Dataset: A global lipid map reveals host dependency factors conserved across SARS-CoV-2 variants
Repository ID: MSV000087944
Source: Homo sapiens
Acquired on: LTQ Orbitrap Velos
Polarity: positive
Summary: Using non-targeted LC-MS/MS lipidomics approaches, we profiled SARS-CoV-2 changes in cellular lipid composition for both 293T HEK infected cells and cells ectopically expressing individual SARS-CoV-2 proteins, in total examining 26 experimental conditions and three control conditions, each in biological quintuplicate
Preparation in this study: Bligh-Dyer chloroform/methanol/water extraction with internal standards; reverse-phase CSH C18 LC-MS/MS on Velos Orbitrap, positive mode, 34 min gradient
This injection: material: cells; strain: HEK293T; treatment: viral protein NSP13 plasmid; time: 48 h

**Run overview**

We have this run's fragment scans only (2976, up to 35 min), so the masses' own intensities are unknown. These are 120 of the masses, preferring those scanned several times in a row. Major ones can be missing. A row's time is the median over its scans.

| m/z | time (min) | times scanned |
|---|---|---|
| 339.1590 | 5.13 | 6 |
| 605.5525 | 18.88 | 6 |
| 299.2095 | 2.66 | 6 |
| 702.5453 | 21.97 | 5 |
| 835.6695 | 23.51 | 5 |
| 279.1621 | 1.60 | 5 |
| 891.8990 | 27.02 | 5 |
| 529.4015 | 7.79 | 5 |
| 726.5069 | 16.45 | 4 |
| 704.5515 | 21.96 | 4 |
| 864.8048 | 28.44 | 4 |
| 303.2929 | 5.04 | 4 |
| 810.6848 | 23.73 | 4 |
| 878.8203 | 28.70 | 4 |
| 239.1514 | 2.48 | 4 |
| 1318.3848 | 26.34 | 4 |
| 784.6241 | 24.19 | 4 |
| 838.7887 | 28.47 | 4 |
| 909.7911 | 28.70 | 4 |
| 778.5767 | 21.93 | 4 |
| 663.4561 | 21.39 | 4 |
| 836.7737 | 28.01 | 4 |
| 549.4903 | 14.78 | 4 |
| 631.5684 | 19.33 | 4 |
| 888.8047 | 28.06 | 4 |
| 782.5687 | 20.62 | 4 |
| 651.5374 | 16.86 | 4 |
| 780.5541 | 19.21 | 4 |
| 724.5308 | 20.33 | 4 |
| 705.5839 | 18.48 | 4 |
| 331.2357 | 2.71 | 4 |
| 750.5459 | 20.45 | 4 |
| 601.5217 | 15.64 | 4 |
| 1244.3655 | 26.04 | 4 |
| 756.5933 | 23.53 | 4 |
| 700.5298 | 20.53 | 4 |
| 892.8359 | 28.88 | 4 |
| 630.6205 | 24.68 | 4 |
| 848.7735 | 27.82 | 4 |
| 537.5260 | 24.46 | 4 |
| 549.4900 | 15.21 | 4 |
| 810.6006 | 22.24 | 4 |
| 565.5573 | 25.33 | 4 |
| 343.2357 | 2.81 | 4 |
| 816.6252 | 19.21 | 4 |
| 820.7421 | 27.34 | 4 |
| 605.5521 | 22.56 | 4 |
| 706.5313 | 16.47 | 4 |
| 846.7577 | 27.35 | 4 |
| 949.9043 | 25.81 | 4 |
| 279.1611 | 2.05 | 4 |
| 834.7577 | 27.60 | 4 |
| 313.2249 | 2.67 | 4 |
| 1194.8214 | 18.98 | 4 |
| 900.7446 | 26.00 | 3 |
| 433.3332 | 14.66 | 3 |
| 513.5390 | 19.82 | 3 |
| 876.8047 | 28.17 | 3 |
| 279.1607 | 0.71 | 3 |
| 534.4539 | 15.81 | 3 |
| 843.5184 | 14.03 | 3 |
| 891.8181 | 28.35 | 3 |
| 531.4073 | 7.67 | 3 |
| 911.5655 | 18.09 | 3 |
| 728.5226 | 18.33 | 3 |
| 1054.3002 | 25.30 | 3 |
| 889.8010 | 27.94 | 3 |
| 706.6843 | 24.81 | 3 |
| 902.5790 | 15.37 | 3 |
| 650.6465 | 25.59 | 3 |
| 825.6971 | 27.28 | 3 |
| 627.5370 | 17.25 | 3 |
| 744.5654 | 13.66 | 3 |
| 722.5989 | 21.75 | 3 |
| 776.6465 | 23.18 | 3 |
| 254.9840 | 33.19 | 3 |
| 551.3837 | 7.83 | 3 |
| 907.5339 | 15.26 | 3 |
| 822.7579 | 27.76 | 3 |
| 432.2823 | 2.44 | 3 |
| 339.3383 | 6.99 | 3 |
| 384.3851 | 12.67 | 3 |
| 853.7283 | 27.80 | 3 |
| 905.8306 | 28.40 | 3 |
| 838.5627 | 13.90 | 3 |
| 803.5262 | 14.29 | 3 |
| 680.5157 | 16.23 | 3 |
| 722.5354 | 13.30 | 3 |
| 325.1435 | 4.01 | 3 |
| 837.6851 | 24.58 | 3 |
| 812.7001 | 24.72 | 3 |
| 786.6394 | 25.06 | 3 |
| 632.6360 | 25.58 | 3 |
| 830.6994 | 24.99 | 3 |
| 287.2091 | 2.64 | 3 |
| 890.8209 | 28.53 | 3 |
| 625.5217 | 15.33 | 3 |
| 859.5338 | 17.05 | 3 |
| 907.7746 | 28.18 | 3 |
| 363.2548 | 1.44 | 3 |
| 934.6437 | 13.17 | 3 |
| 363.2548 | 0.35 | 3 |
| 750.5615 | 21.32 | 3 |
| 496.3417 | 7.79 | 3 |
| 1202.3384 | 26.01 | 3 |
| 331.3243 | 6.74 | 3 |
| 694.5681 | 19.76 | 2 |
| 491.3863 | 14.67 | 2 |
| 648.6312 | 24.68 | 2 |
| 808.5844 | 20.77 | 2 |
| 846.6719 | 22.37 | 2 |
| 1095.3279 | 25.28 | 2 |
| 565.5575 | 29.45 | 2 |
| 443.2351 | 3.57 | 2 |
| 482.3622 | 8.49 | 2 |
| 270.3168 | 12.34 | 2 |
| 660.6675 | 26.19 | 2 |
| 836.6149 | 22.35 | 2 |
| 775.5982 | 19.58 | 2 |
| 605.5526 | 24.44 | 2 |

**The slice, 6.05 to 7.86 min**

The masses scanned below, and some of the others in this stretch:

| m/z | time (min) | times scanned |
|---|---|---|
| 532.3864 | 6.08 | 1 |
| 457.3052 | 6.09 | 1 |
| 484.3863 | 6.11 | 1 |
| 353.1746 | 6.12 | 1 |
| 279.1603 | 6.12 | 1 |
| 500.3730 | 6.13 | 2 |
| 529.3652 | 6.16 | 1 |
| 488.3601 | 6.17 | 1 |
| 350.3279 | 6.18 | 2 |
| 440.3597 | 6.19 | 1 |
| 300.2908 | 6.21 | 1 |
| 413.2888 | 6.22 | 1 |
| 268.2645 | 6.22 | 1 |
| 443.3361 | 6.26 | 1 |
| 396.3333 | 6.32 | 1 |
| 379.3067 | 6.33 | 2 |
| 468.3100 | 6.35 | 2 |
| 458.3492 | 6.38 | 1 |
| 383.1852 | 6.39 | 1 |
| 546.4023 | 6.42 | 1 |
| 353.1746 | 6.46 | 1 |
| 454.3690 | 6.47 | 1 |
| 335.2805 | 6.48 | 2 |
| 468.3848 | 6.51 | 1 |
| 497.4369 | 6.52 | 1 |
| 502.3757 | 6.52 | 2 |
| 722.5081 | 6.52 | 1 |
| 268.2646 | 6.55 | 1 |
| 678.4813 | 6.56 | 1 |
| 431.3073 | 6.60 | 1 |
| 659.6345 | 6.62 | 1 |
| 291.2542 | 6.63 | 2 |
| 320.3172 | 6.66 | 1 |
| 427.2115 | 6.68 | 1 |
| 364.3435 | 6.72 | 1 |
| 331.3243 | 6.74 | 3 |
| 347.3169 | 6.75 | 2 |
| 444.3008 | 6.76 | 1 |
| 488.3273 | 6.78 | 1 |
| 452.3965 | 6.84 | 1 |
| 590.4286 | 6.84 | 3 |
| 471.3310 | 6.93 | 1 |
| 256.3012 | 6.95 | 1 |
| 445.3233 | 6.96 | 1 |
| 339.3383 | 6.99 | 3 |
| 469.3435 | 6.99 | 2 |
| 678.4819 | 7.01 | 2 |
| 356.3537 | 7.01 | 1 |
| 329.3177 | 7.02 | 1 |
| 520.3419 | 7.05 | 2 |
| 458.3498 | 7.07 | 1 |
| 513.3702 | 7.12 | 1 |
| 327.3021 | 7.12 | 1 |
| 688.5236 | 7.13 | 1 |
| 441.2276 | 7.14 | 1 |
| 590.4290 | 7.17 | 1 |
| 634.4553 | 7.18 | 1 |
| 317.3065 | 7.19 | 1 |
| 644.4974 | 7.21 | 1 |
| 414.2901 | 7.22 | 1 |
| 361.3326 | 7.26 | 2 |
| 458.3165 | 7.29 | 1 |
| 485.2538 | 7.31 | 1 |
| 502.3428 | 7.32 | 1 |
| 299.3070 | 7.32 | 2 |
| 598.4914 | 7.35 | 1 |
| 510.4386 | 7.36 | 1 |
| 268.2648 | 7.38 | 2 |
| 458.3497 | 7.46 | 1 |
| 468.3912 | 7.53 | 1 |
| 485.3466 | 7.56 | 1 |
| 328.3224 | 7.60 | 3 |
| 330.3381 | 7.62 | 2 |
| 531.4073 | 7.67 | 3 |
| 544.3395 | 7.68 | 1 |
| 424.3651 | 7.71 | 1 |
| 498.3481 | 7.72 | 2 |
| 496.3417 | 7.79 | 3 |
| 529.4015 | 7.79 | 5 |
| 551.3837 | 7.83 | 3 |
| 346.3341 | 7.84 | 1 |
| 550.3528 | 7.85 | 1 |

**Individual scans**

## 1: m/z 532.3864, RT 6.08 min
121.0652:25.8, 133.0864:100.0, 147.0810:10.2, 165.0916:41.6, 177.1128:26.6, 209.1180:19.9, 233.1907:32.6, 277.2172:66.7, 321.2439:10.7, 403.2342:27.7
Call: Likely CC(C)(C)CC(C)(C)c1ccc(OCCOCCOCCOCCOCCOCCOCCO)cc1 (C28H50O8, [M+NH4]+).
Chance of each structure for C28H50O8 [M+NH4]+: CC(C)(C)CC(C)(C)c1ccc(OCCOCCOCCOCCOCCOCCOCCO)cc1, p=74% | not listed, p=26%
Annotated peaks: 121.0652: C8H9O+ | 147.0810: C10H11O+ | 165.0916: C10H13O2+ | 209.1180: C12H17O3+ | 233.1907: C16H25O+ | 277.2172: C18H29O2+ | 403.2342: C20H35O8+

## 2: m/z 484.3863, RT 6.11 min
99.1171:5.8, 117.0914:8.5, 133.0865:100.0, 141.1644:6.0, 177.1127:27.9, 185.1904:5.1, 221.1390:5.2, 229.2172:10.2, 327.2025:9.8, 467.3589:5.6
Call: [M+NH4]+ of C24H50O8; a weak lead is CCCCCCCCCCOCCOCCOCCOCCOCCOCCOCCO or something close to it.
Annotated peaks: 99.1171: C7H15+ | 117.0914: C6H13O2+ | 133.0865: C6H13O3+ | 141.1644: C10H21+ | 177.1127: C8H17O4+ | 185.1904: C12H25O+ | 221.1390: C10H21O5+ | 229.2172: C14H29O2+ | 327.2025: C14H31O8+ | 467.3589: C24H51O8+ (NH3 lost)

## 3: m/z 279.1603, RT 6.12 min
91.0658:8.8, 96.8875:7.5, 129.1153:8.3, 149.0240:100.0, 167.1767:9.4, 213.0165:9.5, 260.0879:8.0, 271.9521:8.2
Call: C16H23O4+; most likely C16H22O4 as [M+H]+. No structure assigned.
Chance of each structure for C16H22O4 [M+H]+: Dibutyl phthalate, CCCCOC(=O)c1ccccc1C(=O)OCCCC, p=35% | Diisobutyl phthalate, CC(C)COC(=O)c1ccccc1C(=O)OCC(C)C, p=6% | Octyl hydrogen phthalate, CCCCCCCCOC(=O)c1ccccc1C(=O)O, p=5% | MEHP, CCCCC(CC)COC(=O)c1ccccc1C(=O)O, p=4% | not listed, p=50%
Annotated peaks: 149.0240: C8H5O3+

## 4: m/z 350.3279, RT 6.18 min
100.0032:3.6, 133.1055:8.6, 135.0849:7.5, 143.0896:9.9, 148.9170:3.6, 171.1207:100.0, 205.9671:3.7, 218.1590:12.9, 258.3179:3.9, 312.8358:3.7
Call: Ion formula probably C19H44NO4+. This spectrum alone may not be enough to confirm it. Much of the strong signal is not assigned to this ion.

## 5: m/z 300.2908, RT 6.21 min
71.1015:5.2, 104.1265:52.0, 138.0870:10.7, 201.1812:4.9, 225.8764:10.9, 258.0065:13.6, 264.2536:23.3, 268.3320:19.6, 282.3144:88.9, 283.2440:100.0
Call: Composition C18H38NO2+; not identified further. Much of the strong signal is not assigned to this ion.

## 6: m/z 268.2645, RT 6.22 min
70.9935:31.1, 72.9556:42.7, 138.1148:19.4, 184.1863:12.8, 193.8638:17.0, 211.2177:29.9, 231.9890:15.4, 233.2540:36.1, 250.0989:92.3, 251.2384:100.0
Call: Composition C17H34NO+; not identified further. Much of the strong signal is not assigned to this ion.

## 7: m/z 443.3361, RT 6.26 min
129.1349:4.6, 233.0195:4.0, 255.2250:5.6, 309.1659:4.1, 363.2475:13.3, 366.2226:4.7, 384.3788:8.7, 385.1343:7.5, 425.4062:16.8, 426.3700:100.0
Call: Ion formula probably C23H48NaO6+. This ion alone may not settle the call. Much of the strong signal is not assigned to this ion.

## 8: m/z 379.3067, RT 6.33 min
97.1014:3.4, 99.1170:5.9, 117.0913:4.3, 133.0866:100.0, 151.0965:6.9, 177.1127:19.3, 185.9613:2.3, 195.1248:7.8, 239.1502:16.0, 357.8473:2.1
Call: [M+H]+ of C20H42O6; a weak lead is 2-[2-[2-[2-(2-decoxyethoxy)ethoxy]ethoxy]ethoxy]ethanol, CCCCCCCCCCOCCOCCOCCOCCOCCO or something close to it.
Annotated peaks: 99.1170: C7H15+ | 117.0913: C6H13O2+ | 133.0866: C6H13O3+ | 151.0965: C6H15O4+ | 177.1127: C8H17O4+ | 239.1502: C10H23O6+

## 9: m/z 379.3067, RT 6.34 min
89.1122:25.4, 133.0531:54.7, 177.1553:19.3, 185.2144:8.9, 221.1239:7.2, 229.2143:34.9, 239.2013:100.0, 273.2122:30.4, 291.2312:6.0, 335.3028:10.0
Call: Composition C20H43O6+; not identified further. This scan alone may not settle the call. Much of the strong signal is not assigned to this ion.

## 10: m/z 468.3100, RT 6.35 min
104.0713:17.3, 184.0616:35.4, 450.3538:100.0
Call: Ion formula probably C22H47NO7P+. This scan alone may not settle the call. Much of the strong signal is not assigned to this ion.

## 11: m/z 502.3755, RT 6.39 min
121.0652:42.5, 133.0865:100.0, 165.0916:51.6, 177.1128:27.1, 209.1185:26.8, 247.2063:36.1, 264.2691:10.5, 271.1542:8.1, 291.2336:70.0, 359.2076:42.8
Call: [M+NH4]+ of C27H48O7; a weak lead is CCCCCCCCCc1ccc(OCCOCCOCCOCCOCCOCCO)cc1 or something close to it. Class: Benzene and substituted derivatives.
Chance of each structure for C27H48O7 [M+NH4]+: CCCCCCCCCc1ccc(OCCOCCOCCOCCOCCOCCO)cc1, p=37% | CCCCCCC(C)(C)c1ccc(OCCOCCOCCOCCOCCOCCO)cc1, p=29% | CCC(C)CCC(CC)c1ccc(OCCOCCOCCOCCOCCOCCO)cc1, p=4% | not listed, p=30%
Annotated peaks: 121.0652: C8H9O+ | 165.0916: C10H13O2+ | 209.1185: C12H17O3+ | 247.2063: C17H27O+ | 264.2691: C18H34N+ | 271.1542: C14H23O5+ | 359.2076: C18H31O7+

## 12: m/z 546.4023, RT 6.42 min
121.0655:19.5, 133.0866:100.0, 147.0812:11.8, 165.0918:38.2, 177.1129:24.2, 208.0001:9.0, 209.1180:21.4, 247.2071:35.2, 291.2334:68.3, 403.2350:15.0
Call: [M+NH4]+ of C29H52O8; a weak lead is CCCCCCCCCc1ccc(OCCOCCOCCOCCOCCOCCOCCO)cc1 or something close to it.
Chance of each structure for C29H52O8 [M+NH4]+: CCCCCCCCCc1ccc(OCCOCCOCCOCCOCCOCCOCCO)cc1, p=21% | CCCCCCC(C)(C)c1ccc(OCCOCCOCCOCCOCCOCCOCCO)cc1, p=17% | not listed, p=62%
Annotated peaks: 121.0655: C8H9O+ | 147.0812: C10H11O+ | 165.0918: C10H13O2+ | 209.1180: C12H17O3+ | 247.2071: C17H27O+ | 291.2334: C19H31O2+ | 403.2350: C20H35O8+

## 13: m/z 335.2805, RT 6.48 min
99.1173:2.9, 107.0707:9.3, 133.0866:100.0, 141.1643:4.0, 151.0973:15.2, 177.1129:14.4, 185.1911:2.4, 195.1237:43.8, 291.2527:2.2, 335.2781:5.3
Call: [M+H]+ of C18H38O5; a weak lead is 2-[2-[2-(2-decoxyethoxy)ethoxy]ethoxy]ethanol, CCCCCCCCCCOCCOCCOCCOCCO or something close to it.
Annotated peaks: 107.0707: C4H11O3+ | 141.1643: C10H21+ | 151.0973: C6H15O4+ | 195.1237: C8H19O5+ | 335.2781: precursor

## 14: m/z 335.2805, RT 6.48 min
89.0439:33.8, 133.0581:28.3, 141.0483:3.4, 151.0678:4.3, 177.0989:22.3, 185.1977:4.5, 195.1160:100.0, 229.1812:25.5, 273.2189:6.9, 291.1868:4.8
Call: Composition C18H39O5+; not identified further. This scan alone may not settle the call. Much of the strong signal is not assigned to this ion.

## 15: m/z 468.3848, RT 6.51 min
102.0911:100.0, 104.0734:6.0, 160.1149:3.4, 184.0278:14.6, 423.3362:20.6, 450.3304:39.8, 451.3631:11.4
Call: Ion formula probably C31H50NO2+.
Annotated peaks: 102.0911: C5H12NO+

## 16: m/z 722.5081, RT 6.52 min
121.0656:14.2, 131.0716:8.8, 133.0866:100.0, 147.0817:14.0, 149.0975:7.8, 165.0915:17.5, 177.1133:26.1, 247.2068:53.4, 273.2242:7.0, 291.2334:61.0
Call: [M+NH4]+ of C37H68O12; a weak lead is CCCCCCCCCc1ccc(OCCOCCOCCOCCOCCOCCOCCOCCOCCOCCOCCO)cc1 or something close to it. Class: Phenol ethers.
Chance of each structure for C37H68O12 [M+NH4]+: CCCCCCCCCc1ccc(OCCOCCOCCOCCOCCOCCOCCOCCOCCOCCOCCO)cc1, p=39% | CCCCCCC(C)(C)c1ccc(OCCOCCOCCOCCOCCOCCOCCOCCOCCOCCOCCO)cc1, p=5% | CCC(C)CCC(CC)c1ccc(OCCOCCOCCOCCOCCOCCOCCOCCOCCOCCOCCO)cc1, p=5% | CCCCCC(C)(CC)c1ccc(OCCOCCOCCOCCOCCOCCOCCOCCOCCOCCOCCO)cc1, p=4% | not listed, p=47%
Annotated peaks: 121.0656: C8H9O+ | 131.0716: C6H11O3+ | 133.0866: C6H13O3+ | 147.0817: C10H11O+ | 149.0975: C10H13O+ | 165.0915: C10H13O2+ | 177.1133: C8H17O4+ | 247.2068: C17H27O+ | 291.2334: C19H31O2+

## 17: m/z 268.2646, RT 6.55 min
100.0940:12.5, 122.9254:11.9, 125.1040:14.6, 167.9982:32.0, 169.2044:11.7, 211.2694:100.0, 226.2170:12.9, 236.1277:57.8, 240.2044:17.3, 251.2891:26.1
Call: Ion formula probably C17H34NO+. This scan alone may not settle the call. Much of the strong signal is not assigned to this ion.

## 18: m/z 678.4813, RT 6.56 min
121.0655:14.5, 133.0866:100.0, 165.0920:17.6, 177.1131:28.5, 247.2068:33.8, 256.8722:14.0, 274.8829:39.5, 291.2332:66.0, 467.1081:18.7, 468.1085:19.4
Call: [M+NH4]+ of C35H64O11; a weak lead is CCCCCCCCCc1ccc(OCCOCCOCCOCCOCCOCCOCCOCCOCCOCCO)cc1 or something close to it.
Chance of each structure for C35H64O11 [M+NH4]+: CCCCCCCCCc1ccc(OCCOCCOCCOCCOCCOCCOCCOCCOCCOCCO)cc1, p=34% | CC(C)CC(C)CC(C)c1ccc(OCCOCCOCCOCCOCCOCCOCCOCCOCCOCCO)cc1, p=6% | CCC(C)CCC(CC)c1ccc(OCCOCCOCCOCCOCCOCCOCCOCCOCCOCCO)cc1, p=6% | CCCCCCC(C)(C)c1ccc(OCCOCCOCCOCCOCCOCCOCCOCCOCCOCCO)cc1, p=4% | CC(C)CCCCCCc1ccc(OCCOCCOCCOCCOCCOCCOCCOCCOCCOCCO)cc1, p=3% | not listed, p=47%
Annotated peaks: 121.0655: C8H9O+ | 133.0866: C6H13O3+ | 165.0920: C10H13O2+ | 177.1131: C8H17O4+ | 247.2068: C17H27O+ | 291.2332: C19H31O2+

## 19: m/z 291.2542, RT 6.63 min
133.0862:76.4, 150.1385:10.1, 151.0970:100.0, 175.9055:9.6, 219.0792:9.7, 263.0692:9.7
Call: C16H35O4+; most likely C16H34O4 as [M+H]+. No structure assigned.
Annotated peaks: 151.0970: C6H15O4+

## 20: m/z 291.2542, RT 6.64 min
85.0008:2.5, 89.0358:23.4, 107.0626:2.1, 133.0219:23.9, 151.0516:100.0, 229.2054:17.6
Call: Ion formula probably C16H35O4+. This scan alone may not settle the call. Much of the strong signal is not assigned to this ion.

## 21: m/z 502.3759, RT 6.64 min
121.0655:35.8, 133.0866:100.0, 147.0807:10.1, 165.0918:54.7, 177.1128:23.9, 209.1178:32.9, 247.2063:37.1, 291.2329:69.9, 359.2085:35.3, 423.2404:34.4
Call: [M+NH4]+ of C27H48O7; a weak lead is CCCCCCCCCc1ccc(OCCOCCOCCOCCOCCOCCO)cc1 or something close to it. Class: Benzene and substituted derivatives.
Chance of each structure for C27H48O7 [M+NH4]+: CCCCCCCCCc1ccc(OCCOCCOCCOCCOCCOCCO)cc1, p=37% | CCCCCCC(C)(C)c1ccc(OCCOCCOCCOCCOCCOCCO)cc1, p=29% | CCC(C)CCC(CC)c1ccc(OCCOCCOCCOCCOCCOCCO)cc1, p=4% | not listed, p=30%
Annotated peaks: 121.0655: C8H9O+ | 147.0807: C10H11O+ | 165.0918: C10H13O2+ | 209.1178: C12H17O3+ | 247.2063: C17H27O+ | 359.2085: C18H31O7+

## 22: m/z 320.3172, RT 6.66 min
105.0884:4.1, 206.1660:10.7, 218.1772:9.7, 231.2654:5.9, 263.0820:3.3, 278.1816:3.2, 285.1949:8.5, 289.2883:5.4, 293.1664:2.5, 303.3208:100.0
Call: Ion formula probably C18H42NO3+. This ion alone may not settle the call. Much of the strong signal is not assigned to this ion.

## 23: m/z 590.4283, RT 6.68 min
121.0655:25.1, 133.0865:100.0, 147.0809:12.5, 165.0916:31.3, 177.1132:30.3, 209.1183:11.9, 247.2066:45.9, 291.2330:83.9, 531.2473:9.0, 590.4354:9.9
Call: [M+NH4]+ of C31H56O9; a weak lead is CCCCCCCCCc1ccc(OCCOCCOCCOCCOCCOCCOCCOCCO)cc1 or something close to it.
Chance of each structure for C31H56O9 [M+NH4]+: CCCCCCCCCc1ccc(OCCOCCOCCOCCOCCOCCOCCOCCO)cc1, p=40% | CCCCCCC(C)(C)c1ccc(OCCOCCOCCOCCOCCOCCOCCOCCO)cc1, p=8% | CCCCC(CCCC)c1ccc(OCCOCCOCCOCCOCCOCCOCCOCCO)cc1, p=4% | CCC(C)CCC(CC)c1ccc(OCCOCCOCCOCCOCCOCCOCCOCCO)cc1, p=4% | not listed, p=44%
Annotated peaks: 121.0655: C8H9O+ | 147.0809: C10H11O+ | 165.0916: C10H13O2+ | 209.1183: C12H17O3+ | 247.2066: C17H27O+ | 291.2330: C19H31O2+ | 590.4354: precursor

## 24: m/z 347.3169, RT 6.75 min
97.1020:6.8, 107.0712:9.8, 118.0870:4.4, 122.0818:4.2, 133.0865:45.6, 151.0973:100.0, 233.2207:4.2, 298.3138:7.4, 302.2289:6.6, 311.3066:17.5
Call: C20H43O4+; most likely C20H42O4 as [M+H]+. No structure assigned. This scan alone may not settle the call.
Chance of each structure for C20H42O4 [M+H]+: 2-[2-(2-tetradecoxyethoxy)ethoxy]ethanol, CCCCCCCCCCCCCCOCCOCCOCCO, p=24% | 2-[2-(2-tetradecan-2-yloxyethoxy)ethoxy]ethanol, CCCCCCCCCCCCC(C)OCCOCCOCCO, p=7% | 2-[2-(2-tetradecan-5-yloxyethoxy)ethoxy]ethanol, CCCCCCCCCC(CCCC)OCCOCCOCCO, p=3% | 1-(3-hydroxypropoxy)-3-tetradecoxypropan-2-ol, CCCCCCCCCCCCCCOCC(O)COCCCO, p=3% | not listed, p=63%
Annotated peaks: 97.1020: C7H13+ | 107.0712: C4H11O3+ | 151.0973: C6H15O4+

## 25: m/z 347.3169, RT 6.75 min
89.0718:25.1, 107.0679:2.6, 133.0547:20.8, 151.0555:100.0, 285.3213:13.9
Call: Composition C20H43O4+; not identified further. This scan alone may not settle the call.

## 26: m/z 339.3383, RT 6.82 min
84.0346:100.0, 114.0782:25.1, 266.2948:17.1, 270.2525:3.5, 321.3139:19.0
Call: Composition C21H43N2O+; not identified further. This scan alone may not settle the call. Much of the strong signal is not assigned to this ion.

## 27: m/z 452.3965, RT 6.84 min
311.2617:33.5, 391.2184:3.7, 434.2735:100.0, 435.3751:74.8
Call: Composition C24H54NO6+; not identified further. This scan alone may not settle the call. Much of the strong signal is not assigned to this ion.

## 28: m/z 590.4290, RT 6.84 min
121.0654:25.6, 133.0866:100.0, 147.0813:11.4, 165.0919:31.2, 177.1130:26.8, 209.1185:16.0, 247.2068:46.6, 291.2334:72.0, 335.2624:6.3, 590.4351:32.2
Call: [M+NH4]+ of C31H56O9; a weak lead is CCCCCCCCCc1ccc(OCCOCCOCCOCCOCCOCCOCCOCCO)cc1 or something close to it.
Chance of each structure for C31H56O9 [M+NH4]+: CCCCCCCCCc1ccc(OCCOCCOCCOCCOCCOCCOCCOCCO)cc1, p=29% | CCC(C)CCC(CC)c1ccc(OCCOCCOCCOCCOCCOCCOCCOCCO)cc1, p=4% | CCCCCCC(C)(C)c1ccc(OCCOCCOCCOCCOCCOCCOCCOCCO)cc1, p=4% | CCCCC(CCCC)c1ccc(OCCOCCOCCOCCOCCOCCOCCOCCO)cc1, p=3% | not listed, p=60%
Annotated peaks: 121.0654: C8H9O+ | 147.0813: C10H11O+ | 165.0919: C10H13O2+ | 209.1185: C12H17O3+ | 247.2068: C17H27O+ | 291.2334: C19H31O2+ | 590.4351: precursor

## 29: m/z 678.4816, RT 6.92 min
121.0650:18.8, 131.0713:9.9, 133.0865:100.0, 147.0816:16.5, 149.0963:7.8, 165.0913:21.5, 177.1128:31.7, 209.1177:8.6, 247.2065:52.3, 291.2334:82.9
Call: [M+NH4]+ of C35H64O11; a weak lead is CCCCCCCCCc1ccc(OCCOCCOCCOCCOCCOCCOCCOCCOCCOCCO)cc1 or something close to it. Class: Phenol ethers.
Chance of each structure for C35H64O11 [M+NH4]+: CCCCCCCCCc1ccc(OCCOCCOCCOCCOCCOCCOCCOCCOCCOCCO)cc1, p=34% | CC(C)CC(C)CC(C)c1ccc(OCCOCCOCCOCCOCCOCCOCCOCCOCCOCCO)cc1, p=6% | CCC(C)CCC(CC)c1ccc(OCCOCCOCCOCCOCCOCCOCCOCCOCCOCCO)cc1, p=6% | CCCCCCC(C)(C)c1ccc(OCCOCCOCCOCCOCCOCCOCCOCCOCCOCCO)cc1, p=4% | CC(C)CCCCCCc1ccc(OCCOCCOCCOCCOCCOCCOCCOCCOCCOCCO)cc1, p=3% | not listed, p=47%
Annotated peaks: 121.0650: C8H9O+ | 131.0713: C6H11O3+ | 133.0865: C6H13O3+ | 147.0816: C10H11O+ | 149.0963: C10H13O+ | 165.0913: C10H13O2+ | 177.1128: C8H17O4+ | 209.1177: C12H17O3+ | 247.2065: C17H27O+ | 291.2334: C19H31O2+

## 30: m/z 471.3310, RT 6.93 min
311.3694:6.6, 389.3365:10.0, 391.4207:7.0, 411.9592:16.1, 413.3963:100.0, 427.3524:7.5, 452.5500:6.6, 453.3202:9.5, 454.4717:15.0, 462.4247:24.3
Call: Composition C24H48NaO7+; not identified further. This ion alone may not settle the call.

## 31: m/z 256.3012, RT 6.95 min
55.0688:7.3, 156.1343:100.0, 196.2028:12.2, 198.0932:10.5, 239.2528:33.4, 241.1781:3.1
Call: Ion formula probably C17H38N+. Much of the strong signal is not assigned to this ion.

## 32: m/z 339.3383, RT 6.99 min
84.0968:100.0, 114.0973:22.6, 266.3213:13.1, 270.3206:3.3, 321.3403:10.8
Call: Ion formula probably C21H43N2O+. This scan alone may not settle the call. Much of the strong signal is not assigned to this ion.

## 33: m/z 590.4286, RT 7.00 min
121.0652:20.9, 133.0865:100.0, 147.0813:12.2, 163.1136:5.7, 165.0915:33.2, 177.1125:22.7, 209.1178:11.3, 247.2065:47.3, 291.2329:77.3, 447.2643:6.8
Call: [M+NH4]+ of C31H56O9; a weak lead is CCCCCCCCCc1ccc(OCCOCCOCCOCCOCCOCCOCCOCCO)cc1 or something close to it.
Chance of each structure for C31H56O9 [M+NH4]+: CCCCCCCCCc1ccc(OCCOCCOCCOCCOCCOCCOCCOCCO)cc1, p=29% | CCC(C)CCC(CC)c1ccc(OCCOCCOCCOCCOCCOCCOCCOCCO)cc1, p=4% | CCCCCCC(C)(C)c1ccc(OCCOCCOCCOCCOCCOCCOCCOCCO)cc1, p=4% | CCCCC(CCCC)c1ccc(OCCOCCOCCOCCOCCOCCOCCOCCO)cc1, p=3% | not listed, p=60%
Annotated peaks: 121.0652: C8H9O+ | 147.0813: C10H11O+ | 165.0915: C10H13O2+ | 209.1178: C12H17O3+ | 247.2065: C17H27O+ | 291.2329: C19H31O2+

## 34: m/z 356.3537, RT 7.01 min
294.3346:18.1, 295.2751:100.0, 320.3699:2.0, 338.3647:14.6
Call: Composition C22H46NO2+; not identified further. Much of the strong signal is not assigned to this ion.

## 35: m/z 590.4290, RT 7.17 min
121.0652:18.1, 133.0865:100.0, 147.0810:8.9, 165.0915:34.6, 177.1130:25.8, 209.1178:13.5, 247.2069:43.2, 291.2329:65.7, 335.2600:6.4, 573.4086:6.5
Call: [M+NH4]+ of C31H56O9; a weak lead is CCCCCCCCCc1ccc(OCCOCCOCCOCCOCCOCCOCCOCCO)cc1 or something close to it.
Chance of each structure for C31H56O9 [M+NH4]+: CCCCCCCCCc1ccc(OCCOCCOCCOCCOCCOCCOCCOCCO)cc1, p=29% | CCC(C)CCC(CC)c1ccc(OCCOCCOCCOCCOCCOCCOCCOCCO)cc1, p=4% | CCCCCCC(C)(C)c1ccc(OCCOCCOCCOCCOCCOCCOCCOCCO)cc1, p=4% | CCCCC(CCCC)c1ccc(OCCOCCOCCOCCOCCOCCOCCOCCO)cc1, p=3% | not listed, p=60%
Annotated peaks: 121.0652: C8H9O+ | 147.0810: C10H11O+ | 165.0915: C10H13O2+ | 209.1178: C12H17O3+ | 247.2069: C17H27O+ | 291.2329: C19H31O2+

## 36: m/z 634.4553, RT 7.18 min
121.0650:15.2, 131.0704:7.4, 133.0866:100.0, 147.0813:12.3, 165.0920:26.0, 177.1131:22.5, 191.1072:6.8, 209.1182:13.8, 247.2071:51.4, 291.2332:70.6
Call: [M+NH4]+ of C33H60O10; best candidate, uncertain: Nonoxynol-9, CCCCCCCCCc1ccc(OCCOCCOCCOCCOCCOCCOCCOCCOCCO)cc1.
Chance of each structure for C33H60O10 [M+NH4]+: Nonoxynol-9, CCCCCCCCCc1ccc(OCCOCCOCCOCCOCCOCCOCCOCCOCCO)cc1, p=52% | CCC(C)CCC(CC)c1ccc(OCCOCCOCCOCCOCCOCCOCCOCCOCCO)cc1, p=7% | CCC(C)CC(C)(CC)c1ccc(OCCOCCOCCOCCOCCOCCOCCOCCOCCO)cc1, p=6% | CCCCCCC(C)(C)c1ccc(OCCOCCOCCOCCOCCOCCOCCOCCOCCO)cc1, p=5% | not listed, p=30%
Annotated peaks: 121.0650: C8H9O+ | 131.0704: C6H11O3+ | 133.0866: C6H13O3+ | 147.0813: C10H11O+ | 165.0920: C10H13O2+ | 177.1131: C8H17O4+ | 191.1072: C12H15O2+ | 209.1182: C12H17O3+ | 247.2071: C17H27O+ | 291.2332: C19H31O2+

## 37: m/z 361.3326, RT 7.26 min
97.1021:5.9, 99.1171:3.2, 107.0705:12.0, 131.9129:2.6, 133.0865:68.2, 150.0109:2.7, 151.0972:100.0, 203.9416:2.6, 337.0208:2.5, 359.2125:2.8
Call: [M+H]+ of C21H44O4; a weak lead is 2-[2-(2-pentadecoxyethoxy)ethoxy]ethanol, CCCCCCCCCCCCCCCOCCOCCOCCO or something close to it.
Chance of each structure for C21H44O4 [M+H]+: 2-[2-(2-pentadecoxyethoxy)ethoxy]ethanol, CCCCCCCCCCCCCCCOCCOCCOCCO, p=40% | not listed, p=60%
Annotated peaks: 97.1021: C7H13+ | 107.0705: C4H11O3+ | 151.0972: C6H15O4+

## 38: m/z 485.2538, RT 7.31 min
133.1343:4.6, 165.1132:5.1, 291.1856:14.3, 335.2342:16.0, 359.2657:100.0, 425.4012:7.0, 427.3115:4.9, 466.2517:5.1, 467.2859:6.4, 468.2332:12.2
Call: Ranked ion formulas (unconfirmed): C22H38N4O6P+, score 0.15.

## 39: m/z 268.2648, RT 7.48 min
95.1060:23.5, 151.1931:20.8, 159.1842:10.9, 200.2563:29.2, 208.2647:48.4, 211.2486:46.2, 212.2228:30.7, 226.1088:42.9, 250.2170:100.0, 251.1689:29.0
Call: Ion formula probably C17H34NO+. This scan alone may not settle the call. Much of the strong signal is not assigned to this ion.

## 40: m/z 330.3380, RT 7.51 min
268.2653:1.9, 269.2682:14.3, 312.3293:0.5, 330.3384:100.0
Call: Composition C20H44NO2+; not identified further. This scan alone may not settle the call.

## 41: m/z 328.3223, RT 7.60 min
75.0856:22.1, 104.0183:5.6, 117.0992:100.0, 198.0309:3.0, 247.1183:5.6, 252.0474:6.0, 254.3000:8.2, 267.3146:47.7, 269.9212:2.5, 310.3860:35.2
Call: Ion formula probably C20H42NO2+. Much of the strong signal is not assigned to this ion.

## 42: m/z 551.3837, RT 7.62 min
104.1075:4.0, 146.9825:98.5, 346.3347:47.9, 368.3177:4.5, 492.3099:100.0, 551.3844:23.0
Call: Ion formula probably C32H52N2NaO4+. This ion alone may not settle the call.
Annotated peaks: 104.1075: C5H14NO+ | 346.3347: C23H42N2+• | 368.3177: C22H42NO3+ | 492.3099: C29H43NNaO4+ (C3H9N lost) | 551.3844: precursor

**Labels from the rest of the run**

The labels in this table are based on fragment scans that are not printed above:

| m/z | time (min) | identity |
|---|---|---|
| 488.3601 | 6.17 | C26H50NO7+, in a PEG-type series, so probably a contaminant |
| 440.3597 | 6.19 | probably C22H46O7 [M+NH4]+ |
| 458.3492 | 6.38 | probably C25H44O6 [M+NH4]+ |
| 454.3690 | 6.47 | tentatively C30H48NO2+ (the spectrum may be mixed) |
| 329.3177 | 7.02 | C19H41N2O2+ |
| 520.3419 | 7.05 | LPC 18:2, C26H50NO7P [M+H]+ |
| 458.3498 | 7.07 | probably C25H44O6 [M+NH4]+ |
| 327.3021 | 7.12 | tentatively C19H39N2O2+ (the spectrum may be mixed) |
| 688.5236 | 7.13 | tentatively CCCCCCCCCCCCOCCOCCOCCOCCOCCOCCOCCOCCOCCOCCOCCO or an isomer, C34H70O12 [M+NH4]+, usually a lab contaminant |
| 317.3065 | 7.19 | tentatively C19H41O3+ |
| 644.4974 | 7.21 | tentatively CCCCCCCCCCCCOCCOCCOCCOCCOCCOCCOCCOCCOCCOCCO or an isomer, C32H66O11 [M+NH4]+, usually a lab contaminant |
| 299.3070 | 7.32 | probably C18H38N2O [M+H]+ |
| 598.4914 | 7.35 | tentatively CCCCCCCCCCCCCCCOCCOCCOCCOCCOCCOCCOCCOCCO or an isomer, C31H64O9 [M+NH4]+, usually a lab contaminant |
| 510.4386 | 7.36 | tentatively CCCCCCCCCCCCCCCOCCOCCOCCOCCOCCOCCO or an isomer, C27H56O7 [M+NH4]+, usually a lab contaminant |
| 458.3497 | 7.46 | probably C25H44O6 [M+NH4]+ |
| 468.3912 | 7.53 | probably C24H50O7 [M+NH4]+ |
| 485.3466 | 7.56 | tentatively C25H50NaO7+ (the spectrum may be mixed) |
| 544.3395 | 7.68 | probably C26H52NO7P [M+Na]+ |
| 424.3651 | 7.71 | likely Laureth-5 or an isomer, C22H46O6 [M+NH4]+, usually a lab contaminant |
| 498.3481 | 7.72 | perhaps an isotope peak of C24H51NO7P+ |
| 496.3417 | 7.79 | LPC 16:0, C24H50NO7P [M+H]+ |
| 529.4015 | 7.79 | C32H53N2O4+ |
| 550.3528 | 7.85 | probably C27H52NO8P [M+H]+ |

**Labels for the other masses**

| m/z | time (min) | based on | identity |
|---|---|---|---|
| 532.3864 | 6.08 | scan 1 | likely CC(C)(C)CC(C)(C)c1ccc(OCCOCCOCCOCCOCCOCCOCCO)cc1, C28H50O8 [M+NH4]+, usually a lab contaminant |
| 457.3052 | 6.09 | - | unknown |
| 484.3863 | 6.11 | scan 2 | tentatively CCCCCCCCCCOCCOCCOCCOCCOCCOCCOCCO or an isomer, C24H50O8 [M+NH4]+, usually a lab contaminant |
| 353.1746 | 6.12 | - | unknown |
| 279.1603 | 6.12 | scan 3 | probably C16H22O4 [M+H]+ |
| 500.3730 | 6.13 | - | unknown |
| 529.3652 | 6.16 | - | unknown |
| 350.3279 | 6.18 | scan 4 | tentatively C19H44NO4+ (the spectrum may be mixed) |
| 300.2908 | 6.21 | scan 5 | probably C18H38NO2+ (the spectrum may be mixed) |
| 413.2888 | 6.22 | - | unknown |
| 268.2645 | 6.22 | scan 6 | probably C17H34NO+ (the spectrum may be mixed) |
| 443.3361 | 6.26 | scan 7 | tentatively C23H48NaO6+ (the spectrum may be mixed) |
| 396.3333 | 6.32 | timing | probably [M+NH4]+ of the molecule that gives 379.3067 (C20H42O6), usually a lab contaminant |
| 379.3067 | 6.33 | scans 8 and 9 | tentatively 2-[2-[2-[2-(2-decoxyethoxy)ethoxy]ethoxy]ethoxy]ethanol or an isomer, C20H42O6 [M+H]+, usually a lab contaminant |
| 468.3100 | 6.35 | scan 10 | tentatively C22H47NO7P+ (the spectrum may be mixed) |
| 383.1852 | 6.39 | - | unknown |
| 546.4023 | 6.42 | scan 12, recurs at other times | tentatively CCCCCCCCCc1ccc(OCCOCCOCCOCCOCCOCCOCCO)cc1 or an isomer, C29H52O8 [M+NH4]+, usually a lab contaminant (perhaps background, or a peak's tail) |
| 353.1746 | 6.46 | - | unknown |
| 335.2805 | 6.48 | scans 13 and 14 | tentatively 2-[2-[2-(2-decoxyethoxy)ethoxy]ethoxy]ethanol or an isomer, C18H38O5 [M+H]+, usually a lab contaminant |
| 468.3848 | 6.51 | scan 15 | tentatively C31H50NO2+ |
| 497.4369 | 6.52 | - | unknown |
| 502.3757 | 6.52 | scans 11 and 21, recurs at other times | tentatively CCCCCCCCCc1ccc(OCCOCCOCCOCCOCCOCCO)cc1 or an isomer, C27H48O7 [M+NH4]+, usually a lab contaminant (perhaps background, or a peak's tail) |
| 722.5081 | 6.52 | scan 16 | tentatively CCCCCCCCCc1ccc(OCCOCCOCCOCCOCCOCCOCCOCCOCCOCCOCCO)cc1 or an isomer, C37H68O12 [M+NH4]+, usually a lab contaminant |
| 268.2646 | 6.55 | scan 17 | tentatively C17H34NO+ (the spectrum may be mixed) |
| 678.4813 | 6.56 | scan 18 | tentatively CCCCCCCCCc1ccc(OCCOCCOCCOCCOCCOCCOCCOCCOCCOCCO)cc1 or an isomer, C35H64O11 [M+NH4]+, usually a lab contaminant |
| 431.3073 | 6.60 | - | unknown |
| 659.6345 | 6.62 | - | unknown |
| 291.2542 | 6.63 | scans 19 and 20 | probably C16H34O4 [M+H]+ |
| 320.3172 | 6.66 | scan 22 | tentatively C18H42NO3+ (the spectrum may be mixed) |
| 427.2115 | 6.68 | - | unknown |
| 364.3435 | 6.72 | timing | probably [M+NH4]+ of the molecule that gives 347.3169 (C20H42O4) |
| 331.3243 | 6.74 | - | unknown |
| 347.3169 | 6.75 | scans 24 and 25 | probably C20H42O4 [M+H]+ |
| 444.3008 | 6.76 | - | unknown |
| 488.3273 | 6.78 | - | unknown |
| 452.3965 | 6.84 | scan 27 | probably C24H54NO6+ (the spectrum may be mixed) |
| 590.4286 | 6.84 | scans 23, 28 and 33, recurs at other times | tentatively CCCCCCCCCc1ccc(OCCOCCOCCOCCOCCOCCOCCOCCO)cc1 or an isomer, C31H56O9 [M+NH4]+, usually a lab contaminant (perhaps background, or a peak's tail) |
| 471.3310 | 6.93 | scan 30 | probably C24H48NaO7+ |
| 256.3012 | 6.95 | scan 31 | tentatively C17H38N+ (the spectrum may be mixed) |
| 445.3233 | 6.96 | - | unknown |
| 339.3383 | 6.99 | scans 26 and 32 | probably C21H43N2O+ (the spectrum may be mixed) |
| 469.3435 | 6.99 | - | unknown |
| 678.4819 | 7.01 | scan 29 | tentatively CCCCCCCCCc1ccc(OCCOCCOCCOCCOCCOCCOCCOCCOCCOCCO)cc1 or an isomer, C35H64O11 [M+NH4]+, usually a lab contaminant |
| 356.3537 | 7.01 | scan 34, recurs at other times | probably C22H46NO2+ (the spectrum may be mixed) (perhaps background, or a peak's tail) |
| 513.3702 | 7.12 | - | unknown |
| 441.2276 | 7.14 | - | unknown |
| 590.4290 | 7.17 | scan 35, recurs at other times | tentatively CCCCCCCCCc1ccc(OCCOCCOCCOCCOCCOCCOCCOCCO)cc1 or an isomer, C31H56O9 [M+NH4]+, usually a lab contaminant (perhaps background, or a peak's tail) |
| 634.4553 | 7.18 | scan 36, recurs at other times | tentatively Nonoxynol-9, C33H60O10 [M+NH4]+, usually a lab contaminant (perhaps background, or a peak's tail) |
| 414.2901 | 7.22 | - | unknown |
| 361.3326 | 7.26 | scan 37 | tentatively 2-[2-(2-pentadecoxyethoxy)ethoxy]ethanol or an isomer, C21H44O4 [M+H]+, usually a lab contaminant |
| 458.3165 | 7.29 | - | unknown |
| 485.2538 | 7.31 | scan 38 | unknown |
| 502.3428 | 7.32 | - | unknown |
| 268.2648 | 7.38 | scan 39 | tentatively C17H34NO+ (the spectrum may be mixed) |
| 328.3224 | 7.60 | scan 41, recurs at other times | tentatively C20H42NO2+ (the spectrum may be mixed) (perhaps background, or a peak's tail) |
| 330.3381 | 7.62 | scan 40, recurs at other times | probably C20H44NO2+ (perhaps background, or a peak's tail) |
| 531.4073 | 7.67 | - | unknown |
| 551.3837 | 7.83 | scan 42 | tentatively C32H52N2NaO4+ |
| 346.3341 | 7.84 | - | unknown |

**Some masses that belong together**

- At 6.33 min, 2 masses probably come from one molecule, tentatively 2-[2-[2-[2-(2-decoxyethoxy)ethoxy]ethoxy]ethoxy]ethanol or an isomer (C20H42O6), usually a lab contaminant: 379.3067 [M+H]+ and 396.3333 [M+NH4]+.
- At 6.75 min, 2 masses probably come from one molecule, C20H42O4: 347.3169 [M+H]+ and 364.3435 [M+NH4]+.